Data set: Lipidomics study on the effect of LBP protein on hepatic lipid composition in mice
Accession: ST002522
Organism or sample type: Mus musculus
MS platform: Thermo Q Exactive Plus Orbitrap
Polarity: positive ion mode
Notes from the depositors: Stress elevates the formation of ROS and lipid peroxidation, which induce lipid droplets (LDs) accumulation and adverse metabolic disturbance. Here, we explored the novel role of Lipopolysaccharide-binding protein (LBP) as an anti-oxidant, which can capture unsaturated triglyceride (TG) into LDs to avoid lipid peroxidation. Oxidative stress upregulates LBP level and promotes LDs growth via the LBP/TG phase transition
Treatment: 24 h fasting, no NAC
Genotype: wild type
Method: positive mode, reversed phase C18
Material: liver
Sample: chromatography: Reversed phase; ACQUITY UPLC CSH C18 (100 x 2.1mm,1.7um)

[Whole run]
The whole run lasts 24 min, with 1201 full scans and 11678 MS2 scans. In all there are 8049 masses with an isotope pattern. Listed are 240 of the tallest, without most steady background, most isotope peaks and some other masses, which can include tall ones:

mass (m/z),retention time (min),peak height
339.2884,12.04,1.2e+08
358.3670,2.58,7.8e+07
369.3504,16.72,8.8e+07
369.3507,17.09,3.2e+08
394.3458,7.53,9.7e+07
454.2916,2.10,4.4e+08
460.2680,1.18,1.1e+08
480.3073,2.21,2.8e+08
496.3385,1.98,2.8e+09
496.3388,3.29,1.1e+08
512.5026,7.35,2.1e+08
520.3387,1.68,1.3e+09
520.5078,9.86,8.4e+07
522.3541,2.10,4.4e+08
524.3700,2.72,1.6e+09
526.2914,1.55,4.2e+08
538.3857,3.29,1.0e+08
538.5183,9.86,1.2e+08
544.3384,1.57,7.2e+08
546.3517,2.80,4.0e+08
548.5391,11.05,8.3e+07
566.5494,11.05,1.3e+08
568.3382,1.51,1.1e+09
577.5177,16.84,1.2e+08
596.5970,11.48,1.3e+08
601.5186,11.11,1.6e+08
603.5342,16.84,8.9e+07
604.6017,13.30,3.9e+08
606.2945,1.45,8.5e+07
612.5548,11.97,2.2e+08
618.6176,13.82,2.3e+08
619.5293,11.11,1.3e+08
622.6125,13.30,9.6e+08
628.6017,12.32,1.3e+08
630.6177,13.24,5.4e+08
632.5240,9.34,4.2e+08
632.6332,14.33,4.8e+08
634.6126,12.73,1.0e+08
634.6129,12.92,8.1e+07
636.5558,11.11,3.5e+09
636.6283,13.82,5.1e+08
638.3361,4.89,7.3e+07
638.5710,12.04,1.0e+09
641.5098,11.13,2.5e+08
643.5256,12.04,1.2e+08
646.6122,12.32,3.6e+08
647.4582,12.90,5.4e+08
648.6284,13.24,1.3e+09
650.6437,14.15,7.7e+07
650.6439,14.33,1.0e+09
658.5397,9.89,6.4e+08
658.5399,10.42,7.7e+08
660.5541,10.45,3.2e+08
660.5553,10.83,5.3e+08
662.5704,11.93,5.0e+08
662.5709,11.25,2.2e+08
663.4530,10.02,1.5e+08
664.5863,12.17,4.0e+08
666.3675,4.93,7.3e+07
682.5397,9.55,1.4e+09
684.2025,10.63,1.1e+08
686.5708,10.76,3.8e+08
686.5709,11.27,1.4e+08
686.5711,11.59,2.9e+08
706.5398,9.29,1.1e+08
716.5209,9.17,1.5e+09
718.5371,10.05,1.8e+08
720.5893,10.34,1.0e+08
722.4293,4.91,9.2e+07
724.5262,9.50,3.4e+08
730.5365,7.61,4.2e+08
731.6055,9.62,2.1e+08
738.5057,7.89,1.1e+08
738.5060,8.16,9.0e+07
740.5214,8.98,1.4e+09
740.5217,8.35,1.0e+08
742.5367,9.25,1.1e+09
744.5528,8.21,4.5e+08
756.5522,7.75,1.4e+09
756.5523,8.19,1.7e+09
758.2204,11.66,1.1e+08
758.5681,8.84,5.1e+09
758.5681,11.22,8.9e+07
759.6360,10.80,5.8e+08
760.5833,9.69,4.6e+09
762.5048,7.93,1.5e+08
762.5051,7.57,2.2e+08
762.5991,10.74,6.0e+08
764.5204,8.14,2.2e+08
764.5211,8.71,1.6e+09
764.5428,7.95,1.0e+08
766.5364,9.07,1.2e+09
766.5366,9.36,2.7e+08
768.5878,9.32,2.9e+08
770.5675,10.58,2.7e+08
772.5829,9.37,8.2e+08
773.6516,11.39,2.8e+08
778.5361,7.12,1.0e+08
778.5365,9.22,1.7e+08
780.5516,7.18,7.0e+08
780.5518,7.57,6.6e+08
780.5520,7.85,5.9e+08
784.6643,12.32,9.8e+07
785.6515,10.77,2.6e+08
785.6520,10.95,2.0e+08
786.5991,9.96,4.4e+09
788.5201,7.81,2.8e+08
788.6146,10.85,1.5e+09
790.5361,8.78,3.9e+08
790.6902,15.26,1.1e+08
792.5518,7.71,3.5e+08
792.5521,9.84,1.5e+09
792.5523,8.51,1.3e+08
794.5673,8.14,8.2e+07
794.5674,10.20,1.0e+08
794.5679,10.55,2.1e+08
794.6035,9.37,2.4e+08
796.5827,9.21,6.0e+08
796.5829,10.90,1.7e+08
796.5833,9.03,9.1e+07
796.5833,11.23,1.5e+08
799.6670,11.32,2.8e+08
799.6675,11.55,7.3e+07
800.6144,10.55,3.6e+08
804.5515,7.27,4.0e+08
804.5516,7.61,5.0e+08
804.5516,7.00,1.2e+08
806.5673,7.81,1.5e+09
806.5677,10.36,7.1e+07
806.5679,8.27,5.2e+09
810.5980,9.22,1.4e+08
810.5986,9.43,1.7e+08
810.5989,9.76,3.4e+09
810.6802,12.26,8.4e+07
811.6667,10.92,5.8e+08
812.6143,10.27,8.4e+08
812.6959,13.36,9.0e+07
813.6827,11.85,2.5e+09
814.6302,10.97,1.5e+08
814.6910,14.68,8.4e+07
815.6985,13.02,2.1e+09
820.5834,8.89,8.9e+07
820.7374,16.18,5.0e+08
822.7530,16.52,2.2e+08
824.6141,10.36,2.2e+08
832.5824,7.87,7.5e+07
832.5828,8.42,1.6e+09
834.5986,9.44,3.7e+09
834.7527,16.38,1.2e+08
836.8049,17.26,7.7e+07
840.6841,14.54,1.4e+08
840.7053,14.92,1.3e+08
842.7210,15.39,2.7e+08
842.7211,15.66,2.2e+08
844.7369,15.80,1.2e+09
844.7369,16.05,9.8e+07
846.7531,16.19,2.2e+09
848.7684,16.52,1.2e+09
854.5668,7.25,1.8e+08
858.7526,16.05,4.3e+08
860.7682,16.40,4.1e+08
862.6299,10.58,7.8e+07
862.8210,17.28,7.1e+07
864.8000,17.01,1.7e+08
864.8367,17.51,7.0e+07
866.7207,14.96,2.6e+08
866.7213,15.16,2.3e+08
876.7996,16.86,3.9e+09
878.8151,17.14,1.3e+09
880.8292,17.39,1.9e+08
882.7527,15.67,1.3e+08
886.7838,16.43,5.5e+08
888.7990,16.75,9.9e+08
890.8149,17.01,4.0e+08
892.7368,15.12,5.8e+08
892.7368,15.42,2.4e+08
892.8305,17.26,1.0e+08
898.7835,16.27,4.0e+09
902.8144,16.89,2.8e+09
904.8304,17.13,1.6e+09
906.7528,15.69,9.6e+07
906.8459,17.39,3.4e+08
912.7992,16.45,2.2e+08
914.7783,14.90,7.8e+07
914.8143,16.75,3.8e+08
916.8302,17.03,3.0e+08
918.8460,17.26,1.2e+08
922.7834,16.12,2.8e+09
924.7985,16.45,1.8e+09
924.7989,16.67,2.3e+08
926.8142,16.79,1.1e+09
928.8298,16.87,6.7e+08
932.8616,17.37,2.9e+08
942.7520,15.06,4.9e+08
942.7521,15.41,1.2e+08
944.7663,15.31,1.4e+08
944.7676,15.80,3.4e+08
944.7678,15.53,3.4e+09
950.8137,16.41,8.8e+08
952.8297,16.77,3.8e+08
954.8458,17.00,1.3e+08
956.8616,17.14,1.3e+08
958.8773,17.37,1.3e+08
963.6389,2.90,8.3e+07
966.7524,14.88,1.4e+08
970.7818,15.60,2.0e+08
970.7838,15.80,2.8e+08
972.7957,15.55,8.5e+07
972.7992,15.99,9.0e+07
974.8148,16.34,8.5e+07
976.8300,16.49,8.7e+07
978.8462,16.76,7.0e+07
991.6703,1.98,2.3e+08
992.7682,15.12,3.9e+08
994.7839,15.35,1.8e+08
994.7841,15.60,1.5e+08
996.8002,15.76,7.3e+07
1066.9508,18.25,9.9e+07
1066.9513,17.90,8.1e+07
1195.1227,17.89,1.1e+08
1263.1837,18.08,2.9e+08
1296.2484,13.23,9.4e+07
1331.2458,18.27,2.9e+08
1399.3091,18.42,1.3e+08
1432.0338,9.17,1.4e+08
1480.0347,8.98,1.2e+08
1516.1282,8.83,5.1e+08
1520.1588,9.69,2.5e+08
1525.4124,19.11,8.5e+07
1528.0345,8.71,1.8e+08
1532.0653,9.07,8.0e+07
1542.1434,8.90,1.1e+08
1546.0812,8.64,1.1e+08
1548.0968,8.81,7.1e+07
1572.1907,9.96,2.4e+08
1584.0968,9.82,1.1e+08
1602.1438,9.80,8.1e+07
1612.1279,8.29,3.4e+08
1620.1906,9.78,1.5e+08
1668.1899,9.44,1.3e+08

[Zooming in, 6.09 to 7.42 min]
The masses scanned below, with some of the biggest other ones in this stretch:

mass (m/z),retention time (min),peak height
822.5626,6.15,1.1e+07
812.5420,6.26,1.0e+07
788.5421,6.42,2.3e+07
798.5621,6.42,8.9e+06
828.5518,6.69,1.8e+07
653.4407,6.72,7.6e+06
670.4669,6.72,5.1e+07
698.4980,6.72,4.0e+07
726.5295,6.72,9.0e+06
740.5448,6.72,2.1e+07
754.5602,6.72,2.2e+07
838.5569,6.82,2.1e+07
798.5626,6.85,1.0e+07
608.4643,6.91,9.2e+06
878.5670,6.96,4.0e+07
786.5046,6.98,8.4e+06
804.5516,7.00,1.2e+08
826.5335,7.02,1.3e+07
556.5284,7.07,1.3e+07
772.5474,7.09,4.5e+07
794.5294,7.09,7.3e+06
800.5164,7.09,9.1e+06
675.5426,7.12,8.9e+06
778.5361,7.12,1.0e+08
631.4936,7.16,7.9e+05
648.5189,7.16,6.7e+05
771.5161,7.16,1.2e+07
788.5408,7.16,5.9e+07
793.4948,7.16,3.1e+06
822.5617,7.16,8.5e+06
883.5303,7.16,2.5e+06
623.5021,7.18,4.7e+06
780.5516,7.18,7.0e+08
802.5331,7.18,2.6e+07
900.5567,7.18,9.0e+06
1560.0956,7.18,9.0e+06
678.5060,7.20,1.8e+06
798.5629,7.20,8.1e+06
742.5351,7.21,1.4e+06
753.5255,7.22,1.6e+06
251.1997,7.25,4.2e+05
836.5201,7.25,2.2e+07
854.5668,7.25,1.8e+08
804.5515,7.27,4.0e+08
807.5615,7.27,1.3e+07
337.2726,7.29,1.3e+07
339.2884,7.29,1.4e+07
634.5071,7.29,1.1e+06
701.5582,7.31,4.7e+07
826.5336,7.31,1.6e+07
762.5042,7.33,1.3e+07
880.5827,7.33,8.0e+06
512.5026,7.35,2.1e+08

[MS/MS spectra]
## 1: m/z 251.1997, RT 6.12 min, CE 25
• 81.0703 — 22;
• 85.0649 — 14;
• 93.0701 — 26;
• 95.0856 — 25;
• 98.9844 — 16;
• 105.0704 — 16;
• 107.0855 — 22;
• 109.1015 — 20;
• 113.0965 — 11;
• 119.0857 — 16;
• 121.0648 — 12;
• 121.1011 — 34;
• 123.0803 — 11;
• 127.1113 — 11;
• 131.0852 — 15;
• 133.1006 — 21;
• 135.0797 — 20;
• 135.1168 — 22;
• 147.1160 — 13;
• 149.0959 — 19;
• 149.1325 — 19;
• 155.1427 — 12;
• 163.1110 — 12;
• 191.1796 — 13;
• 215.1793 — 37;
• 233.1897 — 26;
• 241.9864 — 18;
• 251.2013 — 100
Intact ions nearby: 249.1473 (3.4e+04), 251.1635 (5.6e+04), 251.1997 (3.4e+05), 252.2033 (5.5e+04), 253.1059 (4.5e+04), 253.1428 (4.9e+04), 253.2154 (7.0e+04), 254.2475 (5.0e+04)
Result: The ion is C16H27O2+. (p = 1.00).
Annotated peaks:
  251.2013 = C16H27O2+ precursor
  233.1897 = C16H25O+ (H2O lost)
  215.1793 = C16H23+ (2 H2O lost)
  191.1796 = C14H23+ (C2H4O2 lost)
  155.1427 = C10H19O+ (C6H8O lost)
  149.1325 = C11H17+ (C5H10O2 lost)
  149.0959 = C10H13O+ (C6H14O lost)
  135.1168 = C10H15+ (C6H12O2 lost)
  133.1006 = C10H13+ (C6H14O2 lost)
  131.0852 = C10H11+
  127.1113 = C8H15O+ (C8H12O lost)
  123.0803 = C8H11O+ (C8H16O lost)
  121.1011 = C9H13+ (C7H14O2 lost)
  121.0648 = C8H9O+ (C8H18O lost)
  119.0857 = C9H11+ (C7H16O2 lost)
  113.0965 = C7H13O+ (C9H14O lost)
  109.1015 = C8H13+ (C8H14O2 lost)
  107.0855 = C8H11+ (C8H16O2 lost)
  105.0704 = C8H9+ (C8H18O2 lost)
  95.0856 = C7H11+ (C9H16O2 lost)
  93.0701 = C7H9+ (C9H18O2 lost)
  85.0649 = C5H9O+ (C11H18O lost)
  81.0703 = C6H9+ (C10H18O2 lost)

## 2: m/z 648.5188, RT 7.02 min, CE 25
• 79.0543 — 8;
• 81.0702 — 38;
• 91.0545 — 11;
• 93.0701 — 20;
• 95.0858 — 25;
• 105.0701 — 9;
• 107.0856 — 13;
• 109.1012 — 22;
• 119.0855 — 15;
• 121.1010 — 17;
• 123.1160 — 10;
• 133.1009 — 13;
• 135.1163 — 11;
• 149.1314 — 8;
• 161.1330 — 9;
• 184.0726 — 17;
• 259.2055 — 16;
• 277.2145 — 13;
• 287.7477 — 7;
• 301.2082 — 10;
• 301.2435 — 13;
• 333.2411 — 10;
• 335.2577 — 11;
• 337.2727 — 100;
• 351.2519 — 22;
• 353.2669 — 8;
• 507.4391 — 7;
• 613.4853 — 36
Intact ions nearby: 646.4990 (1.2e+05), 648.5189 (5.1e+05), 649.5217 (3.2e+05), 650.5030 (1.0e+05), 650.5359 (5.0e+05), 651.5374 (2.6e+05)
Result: The ion is C39H70NO6+. (p = 0.96).
Annotated peaks:
  613.4853 = C39H65O5+ (H2O + NH3 lost)
  335.2577 = C21H35O3+
  259.2055 = C18H27O+
  161.1330 = C12H17+
  135.1163 = C10H15+
  133.1009 = C10H13+
  121.1010 = C9H13+
  119.0855 = C9H11+
  109.1012 = C8H13+
  107.0856 = C8H11+
  105.0701 = C8H9+
  95.0858 = C7H11+
  93.0701 = C7H9+
  91.0545 = C7H7+
  81.0702 = C6H9+
  79.0543 = C6H7+

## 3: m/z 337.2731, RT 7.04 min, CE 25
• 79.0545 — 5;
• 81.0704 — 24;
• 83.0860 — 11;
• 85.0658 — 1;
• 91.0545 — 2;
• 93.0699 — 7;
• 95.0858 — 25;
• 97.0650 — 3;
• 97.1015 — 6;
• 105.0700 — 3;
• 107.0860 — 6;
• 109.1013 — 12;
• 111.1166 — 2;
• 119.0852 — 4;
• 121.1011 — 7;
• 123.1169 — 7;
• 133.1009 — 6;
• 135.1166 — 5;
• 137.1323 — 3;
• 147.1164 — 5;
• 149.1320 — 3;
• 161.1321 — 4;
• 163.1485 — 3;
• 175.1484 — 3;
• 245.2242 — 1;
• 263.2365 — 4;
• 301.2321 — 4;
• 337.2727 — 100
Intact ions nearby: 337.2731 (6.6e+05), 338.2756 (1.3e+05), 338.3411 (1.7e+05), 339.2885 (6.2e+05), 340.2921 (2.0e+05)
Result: The ion is C21H37O3+. Possibly formed in the source. (p = 1.00).
Annotated peaks:
  337.2727 = C21H37O3+ precursor
  263.2365 = C18H31O+ (C3H6O2 lost)
  175.1484 = C13H19+ (C8H18O3 lost)
  163.1485 = C12H19+ (C9H18O3 lost)
  161.1321 = C12H17+ (C9H20O3 lost)
  149.1320 = C11H17+ (C10H20O3 lost)
  147.1164 = C11H15+ (C10H22O3 lost)
  137.1323 = C10H17+
  135.1166 = C10H15+
  133.1009 = C10H13+
  123.1169 = C9H15+
  121.1011 = C9H13+
  119.0852 = C9H11+
  111.1166 = C8H15+
  109.1013 = C8H13+
  107.0860 = C8H11+
  105.0700 = C8H9+
  97.1015 = C7H13+
  97.0650 = C6H9O+
  95.0858 = C7H11+
  93.0699 = C7H9+
  91.0545 = C7H7+
  85.0658 = C5H9O+
  83.0860 = C6H11+
  81.0704 = C6H9+
  79.0545 = C6H7+

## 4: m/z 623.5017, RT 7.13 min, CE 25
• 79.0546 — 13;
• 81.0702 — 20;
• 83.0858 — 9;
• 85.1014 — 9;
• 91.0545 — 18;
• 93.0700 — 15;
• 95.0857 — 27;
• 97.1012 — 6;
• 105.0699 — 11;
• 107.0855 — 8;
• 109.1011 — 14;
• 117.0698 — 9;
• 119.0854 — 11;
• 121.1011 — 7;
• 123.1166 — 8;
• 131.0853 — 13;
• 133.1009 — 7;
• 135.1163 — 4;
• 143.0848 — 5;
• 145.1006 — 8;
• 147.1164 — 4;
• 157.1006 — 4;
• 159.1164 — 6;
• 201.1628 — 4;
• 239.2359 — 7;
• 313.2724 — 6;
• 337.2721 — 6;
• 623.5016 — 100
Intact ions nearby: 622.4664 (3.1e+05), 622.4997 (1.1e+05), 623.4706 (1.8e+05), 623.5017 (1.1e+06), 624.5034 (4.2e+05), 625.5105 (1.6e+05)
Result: The ion is C41H67O4+. (p = 0.98). Likely class: Glycerolipids.
Annotated peaks:
  623.5016 = C41H67O4+ precursor
  159.1164 = C12H15+
  157.1006 = C12H13+
  147.1164 = C11H15+
  145.1006 = C11H13+
  135.1163 = C10H15+
  133.1009 = C10H13+
  131.0853 = C10H11+
  123.1166 = C9H15+
  121.1011 = C9H13+
  119.0854 = C9H11+
  117.0698 = C9H9+
  109.1011 = C8H13+
  107.0855 = C8H11+
  105.0699 = C8H9+
  97.1012 = C7H13+
  95.0857 = C7H11+
  93.0700 = C7H9+
  91.0545 = C7H7+
  85.1014 = C6H13+
  83.0858 = C6H11+
  81.0702 = C6H9+
  79.0546 = C6H7+

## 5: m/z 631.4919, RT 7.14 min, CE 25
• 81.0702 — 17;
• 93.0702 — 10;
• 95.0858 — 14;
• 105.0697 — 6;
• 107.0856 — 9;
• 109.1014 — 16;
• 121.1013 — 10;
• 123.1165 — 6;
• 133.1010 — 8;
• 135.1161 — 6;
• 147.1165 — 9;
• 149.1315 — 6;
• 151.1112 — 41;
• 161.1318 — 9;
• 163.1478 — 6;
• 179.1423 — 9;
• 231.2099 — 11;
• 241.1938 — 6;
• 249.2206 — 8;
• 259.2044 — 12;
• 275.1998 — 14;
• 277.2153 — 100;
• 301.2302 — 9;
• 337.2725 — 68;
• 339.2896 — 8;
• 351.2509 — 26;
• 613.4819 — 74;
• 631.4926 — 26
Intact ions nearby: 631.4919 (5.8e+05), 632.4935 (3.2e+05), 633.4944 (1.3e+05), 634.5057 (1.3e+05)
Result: The ion is C39H67O6+.

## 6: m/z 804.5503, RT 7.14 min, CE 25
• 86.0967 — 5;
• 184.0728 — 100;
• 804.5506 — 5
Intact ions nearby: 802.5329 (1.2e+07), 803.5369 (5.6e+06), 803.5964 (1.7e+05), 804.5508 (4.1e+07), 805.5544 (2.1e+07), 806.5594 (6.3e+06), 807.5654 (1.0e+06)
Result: C46H79NO8P+; most likely C46H78NO8P as [M+H]+. No structure assigned. (p = 0.98).
Annotated peaks:
  804.5506 = C46H79NO8P+ precursor
  184.0728 = C5H15NO4P+
  86.0967 = C5H12N+

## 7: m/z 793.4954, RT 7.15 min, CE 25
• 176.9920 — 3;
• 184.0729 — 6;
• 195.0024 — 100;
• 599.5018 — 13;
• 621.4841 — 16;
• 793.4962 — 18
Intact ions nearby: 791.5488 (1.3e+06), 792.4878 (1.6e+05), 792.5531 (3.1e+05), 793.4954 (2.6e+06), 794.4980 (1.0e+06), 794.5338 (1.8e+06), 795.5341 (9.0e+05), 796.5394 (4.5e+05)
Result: C42H75NaO10P+; most likely C42H75O10P as [M+Na]+. No structure assigned. (p = 0.97).
Annotated peaks:
  793.4962 = C42H75NaO10P+ precursor
  195.0024 = C3H9NaO6P+

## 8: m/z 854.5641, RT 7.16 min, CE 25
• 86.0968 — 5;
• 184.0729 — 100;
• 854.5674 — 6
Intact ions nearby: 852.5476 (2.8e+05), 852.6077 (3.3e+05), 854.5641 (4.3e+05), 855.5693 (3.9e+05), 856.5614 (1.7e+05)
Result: [M+H]+ of PC 42:10, C50H80NO8P. (p = 0.98).
Annotated peaks:
  854.5674 = C50H81NO8P+ precursor
  184.0729 = C5H15NO4P+
  86.0968 = C5H12N+

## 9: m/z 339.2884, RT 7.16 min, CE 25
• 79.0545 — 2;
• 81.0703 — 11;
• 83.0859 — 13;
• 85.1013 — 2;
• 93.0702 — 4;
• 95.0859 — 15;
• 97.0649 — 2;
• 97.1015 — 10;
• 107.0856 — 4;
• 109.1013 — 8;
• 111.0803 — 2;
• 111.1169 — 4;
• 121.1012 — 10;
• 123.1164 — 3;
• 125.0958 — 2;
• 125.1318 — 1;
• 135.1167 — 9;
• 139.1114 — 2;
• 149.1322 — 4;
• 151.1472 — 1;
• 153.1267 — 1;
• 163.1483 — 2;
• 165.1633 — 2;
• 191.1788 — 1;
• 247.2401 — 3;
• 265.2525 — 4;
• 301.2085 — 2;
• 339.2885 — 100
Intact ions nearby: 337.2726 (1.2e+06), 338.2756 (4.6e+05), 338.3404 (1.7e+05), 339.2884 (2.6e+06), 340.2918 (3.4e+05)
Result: The ion is C21H39O3+. Possibly formed in the source. (p = 1.00).
Annotated peaks:
  339.2885 = C21H39O3+ precursor
  265.2525 = C18H33O+ (C3H6O2 lost)
  191.1788 = C14H23+ (C7H16O3 lost)
  165.1633 = C12H21+ (C9H18O3 lost)
  163.1483 = C12H19+ (C9H20O3 lost)
  149.1322 = C11H17+ (C10H22O3 lost)
  139.1114 = C9H15O+
  135.1167 = C10H15+
  125.1318 = C9H17+
  125.0958 = C8H13O+
  123.1164 = C9H15+
  121.1012 = C9H13+
  111.1169 = C8H15+
  111.0803 = C7H11O+
  109.1013 = C8H13+
  107.0856 = C8H11+
  97.1015 = C7H13+
  97.0649 = C6H9O+
  95.0859 = C7H11+
  93.0702 = C7H9+
  85.1013 = C6H13+
  83.0859 = C6H11+
  81.0703 = C6H9+
  79.0545 = C6H7+

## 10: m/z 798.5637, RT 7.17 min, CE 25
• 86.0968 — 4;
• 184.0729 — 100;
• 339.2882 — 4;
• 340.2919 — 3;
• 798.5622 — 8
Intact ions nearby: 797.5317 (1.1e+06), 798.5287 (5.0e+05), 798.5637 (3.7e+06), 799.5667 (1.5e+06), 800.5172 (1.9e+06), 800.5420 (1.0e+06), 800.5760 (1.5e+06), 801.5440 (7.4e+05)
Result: [M+H]+ of PC 36:4;O, C44H80NO9P. (p = 0.98).
Annotated peaks:
  798.5622 = C44H81NO9P+ precursor
  184.0729 = C5H15NO4P+
  86.0968 = C5H12N+

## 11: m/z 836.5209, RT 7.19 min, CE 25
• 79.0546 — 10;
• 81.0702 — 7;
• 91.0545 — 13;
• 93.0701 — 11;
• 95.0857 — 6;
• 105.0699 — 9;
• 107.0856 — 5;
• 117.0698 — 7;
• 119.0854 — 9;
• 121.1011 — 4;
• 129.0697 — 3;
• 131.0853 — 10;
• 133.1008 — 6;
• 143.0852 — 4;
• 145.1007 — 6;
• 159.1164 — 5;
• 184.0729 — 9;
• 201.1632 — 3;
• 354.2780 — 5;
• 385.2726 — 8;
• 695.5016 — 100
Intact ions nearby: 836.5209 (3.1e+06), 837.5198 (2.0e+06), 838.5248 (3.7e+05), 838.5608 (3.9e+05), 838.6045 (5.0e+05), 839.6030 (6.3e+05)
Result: Appears at about the same time as scan 10, and together they fit one molecule, C44H80NO9P, as [M+H]+ there and [M+K]+ here. Without that clue: The ion is C49H75NO8P+.

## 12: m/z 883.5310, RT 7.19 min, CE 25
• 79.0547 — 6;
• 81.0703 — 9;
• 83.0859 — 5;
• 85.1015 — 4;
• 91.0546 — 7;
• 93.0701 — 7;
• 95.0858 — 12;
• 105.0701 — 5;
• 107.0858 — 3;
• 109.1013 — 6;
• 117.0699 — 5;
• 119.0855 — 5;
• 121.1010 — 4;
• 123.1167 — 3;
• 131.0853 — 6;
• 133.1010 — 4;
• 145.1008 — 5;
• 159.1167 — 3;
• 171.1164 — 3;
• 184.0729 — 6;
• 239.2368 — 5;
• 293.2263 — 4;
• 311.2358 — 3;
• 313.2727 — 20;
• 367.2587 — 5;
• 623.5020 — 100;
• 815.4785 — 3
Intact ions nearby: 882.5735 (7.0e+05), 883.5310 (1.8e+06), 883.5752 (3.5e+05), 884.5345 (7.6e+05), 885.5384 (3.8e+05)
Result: [M+H]+ of PI 38:6, C47H79O13P. (p = 0.97).
Annotated peaks:
  239.2368 = C16H31O+
  145.1008 = C11H13+
  133.1010 = C10H13+
  131.0853 = C10H11+
  119.0855 = C9H11+
  117.0699 = C9H9+
  109.1013 = C8H13+
  105.0701 = C8H9+
  95.0858 = C7H11+
  93.0701 = C7H9+
  91.0546 = C7H7+
  83.0859 = C6H11+
  81.0703 = C6H9+
  79.0547 = C6H7+

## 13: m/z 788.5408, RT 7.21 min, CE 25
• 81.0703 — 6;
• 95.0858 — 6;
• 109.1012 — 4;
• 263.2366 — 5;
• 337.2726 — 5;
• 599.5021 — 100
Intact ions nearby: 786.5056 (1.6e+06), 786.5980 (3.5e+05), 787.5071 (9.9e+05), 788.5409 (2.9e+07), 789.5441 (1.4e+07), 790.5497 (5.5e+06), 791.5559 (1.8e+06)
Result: Appears at about the same time as scan 7, and together they fit one molecule, C42H75O10P, as [M+Na]+ there and [M+NH4]+ here. [M+NH4]+ of PG 36:4, C42H75O10P (rule-based lipid annotation). Sum composition; the individual chains are not resolved.
Annotated peaks:
  599.5021 = C39H67O4+
  263.2366 = C18H31O+
  95.0858 = C7H11+
  81.0703 = C6H9+

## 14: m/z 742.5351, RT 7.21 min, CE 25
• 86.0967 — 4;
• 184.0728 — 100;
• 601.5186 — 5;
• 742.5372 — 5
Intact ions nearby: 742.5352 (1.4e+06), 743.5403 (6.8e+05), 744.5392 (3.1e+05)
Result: The ion is C41H77NO8P+. (p = 1.00). Likely class: Glycerophospholipids.
Annotated peaks:
  742.5372 = C41H77NO8P+ precursor
  601.5186 = C39H69O4+ (C2H8NO4P lost)
  184.0728 = C5H15NO4P+

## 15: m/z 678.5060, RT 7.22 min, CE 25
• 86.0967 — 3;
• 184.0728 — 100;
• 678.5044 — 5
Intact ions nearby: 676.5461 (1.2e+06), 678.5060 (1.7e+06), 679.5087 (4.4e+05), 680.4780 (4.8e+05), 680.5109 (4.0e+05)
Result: C36H73NO8P+; most likely C36H72NO8P as [M+H]+. No structure assigned. (p = 1.00). Likely class: Glycerophospholipids.
Annotated peaks:
  678.5044 = C36H73NO8P+ precursor
  184.0728 = C5H15NO4P+

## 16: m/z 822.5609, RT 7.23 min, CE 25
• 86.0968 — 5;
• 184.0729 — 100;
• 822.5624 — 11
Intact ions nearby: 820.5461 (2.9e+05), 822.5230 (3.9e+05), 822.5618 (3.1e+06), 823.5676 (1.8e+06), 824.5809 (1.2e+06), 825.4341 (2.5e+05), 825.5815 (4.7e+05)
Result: C46H81NO9P+; most likely C46H80NO9P as [M+H]+. No structure assigned. (p = 0.89).
Annotated peaks:
  822.5624 = C46H81NO9P+ precursor
  184.0729 = C5H15NO4P+
  86.0968 = C5H12N+

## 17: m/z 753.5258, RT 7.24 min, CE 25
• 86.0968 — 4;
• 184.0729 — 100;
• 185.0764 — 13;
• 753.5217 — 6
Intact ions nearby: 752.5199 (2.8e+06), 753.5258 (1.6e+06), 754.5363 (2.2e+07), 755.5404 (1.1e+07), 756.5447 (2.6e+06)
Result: Likely the lipid PC 34:5 (C42H74NO8P, [M+H]+). What was isolated is the M+1 isotope of that ion. (p = 0.82)

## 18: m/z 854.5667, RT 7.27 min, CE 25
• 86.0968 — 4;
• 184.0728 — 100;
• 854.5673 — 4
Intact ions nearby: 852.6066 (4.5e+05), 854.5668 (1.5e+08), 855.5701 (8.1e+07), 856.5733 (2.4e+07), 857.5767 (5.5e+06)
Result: [M+H]+ of PC 42:10, C50H80NO8P. (p = 0.98).
Annotated peaks:
  854.5673 = C50H81NO8P+ precursor
  184.0728 = C5H15NO4P+
  86.0968 = C5H12N+

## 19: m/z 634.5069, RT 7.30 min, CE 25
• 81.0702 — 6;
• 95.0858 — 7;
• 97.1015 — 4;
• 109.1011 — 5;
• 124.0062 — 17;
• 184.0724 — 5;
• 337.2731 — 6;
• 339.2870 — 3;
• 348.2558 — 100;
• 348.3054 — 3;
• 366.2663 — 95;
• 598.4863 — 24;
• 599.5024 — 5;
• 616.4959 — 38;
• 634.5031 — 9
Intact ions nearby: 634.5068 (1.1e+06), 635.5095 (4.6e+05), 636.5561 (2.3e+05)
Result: Best ion formula, uncertain: C35H72NO6S+. (p = 0.58). Likely class: Fatty Acyls.
Annotated peaks:
  634.5031 = C35H72NO6S+ precursor
  616.4959 = C35H70NO5S+ (H2O lost)
  598.4863 = C35H68NO4S+ (2 H2O lost)
  366.2663 = C18H40NO4S+
  348.2558 = C18H38NO3S+
  337.2731 = C21H37O3+
  124.0062 = C2H6NO3S+
  109.1011 = C8H13+
  95.0858 = C7H11+
  81.0702 = C6H9+

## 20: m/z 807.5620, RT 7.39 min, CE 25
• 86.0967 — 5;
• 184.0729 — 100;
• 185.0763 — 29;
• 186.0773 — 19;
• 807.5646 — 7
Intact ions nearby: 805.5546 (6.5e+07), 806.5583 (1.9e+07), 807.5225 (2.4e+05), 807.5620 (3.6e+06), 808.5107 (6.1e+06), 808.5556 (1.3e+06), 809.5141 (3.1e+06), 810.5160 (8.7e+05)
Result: Best ion formula, uncertain: C45H80N2O8P+. Another ion of the same compound would help confirm this. (p = 0.58).
Annotated peaks:
  807.5646 = C45H80N2O8P+ precursor
  186.0773 = C8H12NO4+
  184.0729 = C5H15NO4P+
  86.0967 = C5H12N+

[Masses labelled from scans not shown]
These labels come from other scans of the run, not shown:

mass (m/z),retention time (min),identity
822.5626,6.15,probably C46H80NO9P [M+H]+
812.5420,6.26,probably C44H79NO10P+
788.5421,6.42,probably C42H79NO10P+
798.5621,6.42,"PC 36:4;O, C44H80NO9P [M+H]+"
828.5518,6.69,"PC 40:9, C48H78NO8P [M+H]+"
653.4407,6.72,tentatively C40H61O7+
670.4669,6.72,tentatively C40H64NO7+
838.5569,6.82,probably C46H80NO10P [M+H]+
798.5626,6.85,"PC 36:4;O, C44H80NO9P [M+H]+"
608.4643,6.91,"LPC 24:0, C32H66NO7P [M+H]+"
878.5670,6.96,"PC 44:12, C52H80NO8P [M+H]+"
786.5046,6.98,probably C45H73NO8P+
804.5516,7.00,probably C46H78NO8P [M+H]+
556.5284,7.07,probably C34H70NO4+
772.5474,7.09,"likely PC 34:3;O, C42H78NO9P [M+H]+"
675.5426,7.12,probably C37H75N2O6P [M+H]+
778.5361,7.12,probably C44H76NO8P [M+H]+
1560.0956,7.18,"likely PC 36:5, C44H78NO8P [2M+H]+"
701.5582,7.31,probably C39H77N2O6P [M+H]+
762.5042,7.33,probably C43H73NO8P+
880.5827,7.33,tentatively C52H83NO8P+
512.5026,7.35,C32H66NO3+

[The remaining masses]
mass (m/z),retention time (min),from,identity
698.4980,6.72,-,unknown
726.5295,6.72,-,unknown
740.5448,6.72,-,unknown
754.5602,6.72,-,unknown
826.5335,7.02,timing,probably [M+Na]+ of the molecule that gives 804.5516 (C46H78NO8P)
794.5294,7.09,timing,probably [M+Na]+ of the molecule that gives 772.5474 (likely PC 34:3;O)
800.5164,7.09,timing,probably [M+Na]+ of the molecule that gives 778.5361 (C44H76NO8P)
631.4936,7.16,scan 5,probably C39H67O6+
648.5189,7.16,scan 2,C39H70NO6+
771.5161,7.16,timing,probably [M+H]+ of the molecule that gives 788.5408 (PG 36:4 or its isomer BMP)
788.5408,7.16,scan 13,"PG 36:4 or its isomer BMP, C42H75O10P [M+NH4]+"
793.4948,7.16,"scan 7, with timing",probably [M+Na]+ of the molecule that gives 788.5408 (PG 36:4 or its isomer BMP)
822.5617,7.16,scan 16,probably C46H80NO9P [M+H]+
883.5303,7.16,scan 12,"PI 38:6, C47H79O13P [M+H]+"
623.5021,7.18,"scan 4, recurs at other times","C41H67O4+ (perhaps background, or a peak's tail)"
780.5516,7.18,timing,probably [M+H]+ of the molecule that gives 1560.0956 (likely PC 36:5)
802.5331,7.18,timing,probably [M+Na]+ of the molecule that gives 1560.0956 (likely PC 36:5)
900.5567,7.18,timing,probably [M+NH4]+ of the molecule that gives 883.5303 (PI 38:6)
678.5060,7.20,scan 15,probably C36H72NO8P [M+H]+
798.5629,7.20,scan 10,"PC 36:4;O, C44H80NO9P [M+H]+"
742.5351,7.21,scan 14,C41H77NO8P+
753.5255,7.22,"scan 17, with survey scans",probably an isotope peak of 752.5200
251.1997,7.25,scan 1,C16H27O2+
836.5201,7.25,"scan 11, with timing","probably C49H75NO8P+, though it may just be [M+K]+ of the molecule that gives 798.5629 (PC 36:4;O)"
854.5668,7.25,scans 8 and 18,"PC 42:10, C50H80NO8P [M+H]+"
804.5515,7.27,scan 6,probably C46H78NO8P [M+H]+
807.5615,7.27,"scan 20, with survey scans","probably an isotope peak of 804.5515, and not the ion that its scan alone suggests"
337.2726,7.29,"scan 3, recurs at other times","C21H37O3+ (perhaps background, or a peak's tail)"
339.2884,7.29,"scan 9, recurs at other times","C21H39O3+ (perhaps background, or a peak's tail)"
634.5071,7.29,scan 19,tentatively C35H72NO6S+
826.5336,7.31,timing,probably [M+Na]+ of the molecule that gives 804.5515 (C46H78NO8P)

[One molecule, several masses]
- At 7.00 min, 2 masses probably come from one molecule, C46H78NO8P: 804.5516 [M+H]+ and 826.5335 [M+Na]+.
- At 7.09 min, 2 masses probably come from one molecule, likely PC 34:3;O (C42H78NO9P): 772.5474 [M+H]+ and 794.5294 [M+Na]+.
- At 7.12 min, 2 masses probably come from one molecule, C44H76NO8P: 778.5361 [M+H]+ and 800.5164 [M+Na]+.
- At 7.16 min, 3 masses probably come from one molecule, PG 36:4 or its isomer BMP (C42H75O10P): 788.5408 [M+NH4]+, 771.5161 [M+H]+ and 793.4948 [M+Na]+.
- At 7.16 min, 2 masses probably come from one molecule, PI 38:6 (C47H79O13P): 883.5303 [M+H]+ and 900.5567 [M+NH4]+.
- At 7.18 min, 3 masses probably come from one molecule, likely PC 36:5 (C44H78NO8P): 1560.0956 [2M+H]+, 780.5516 [M+H]+ and 802.5331 [M+Na]+.
- At 7.27 min, 2 masses probably come from one molecule, C46H78NO8P: 804.5515 [M+H]+ and 826.5336 [M+Na]+.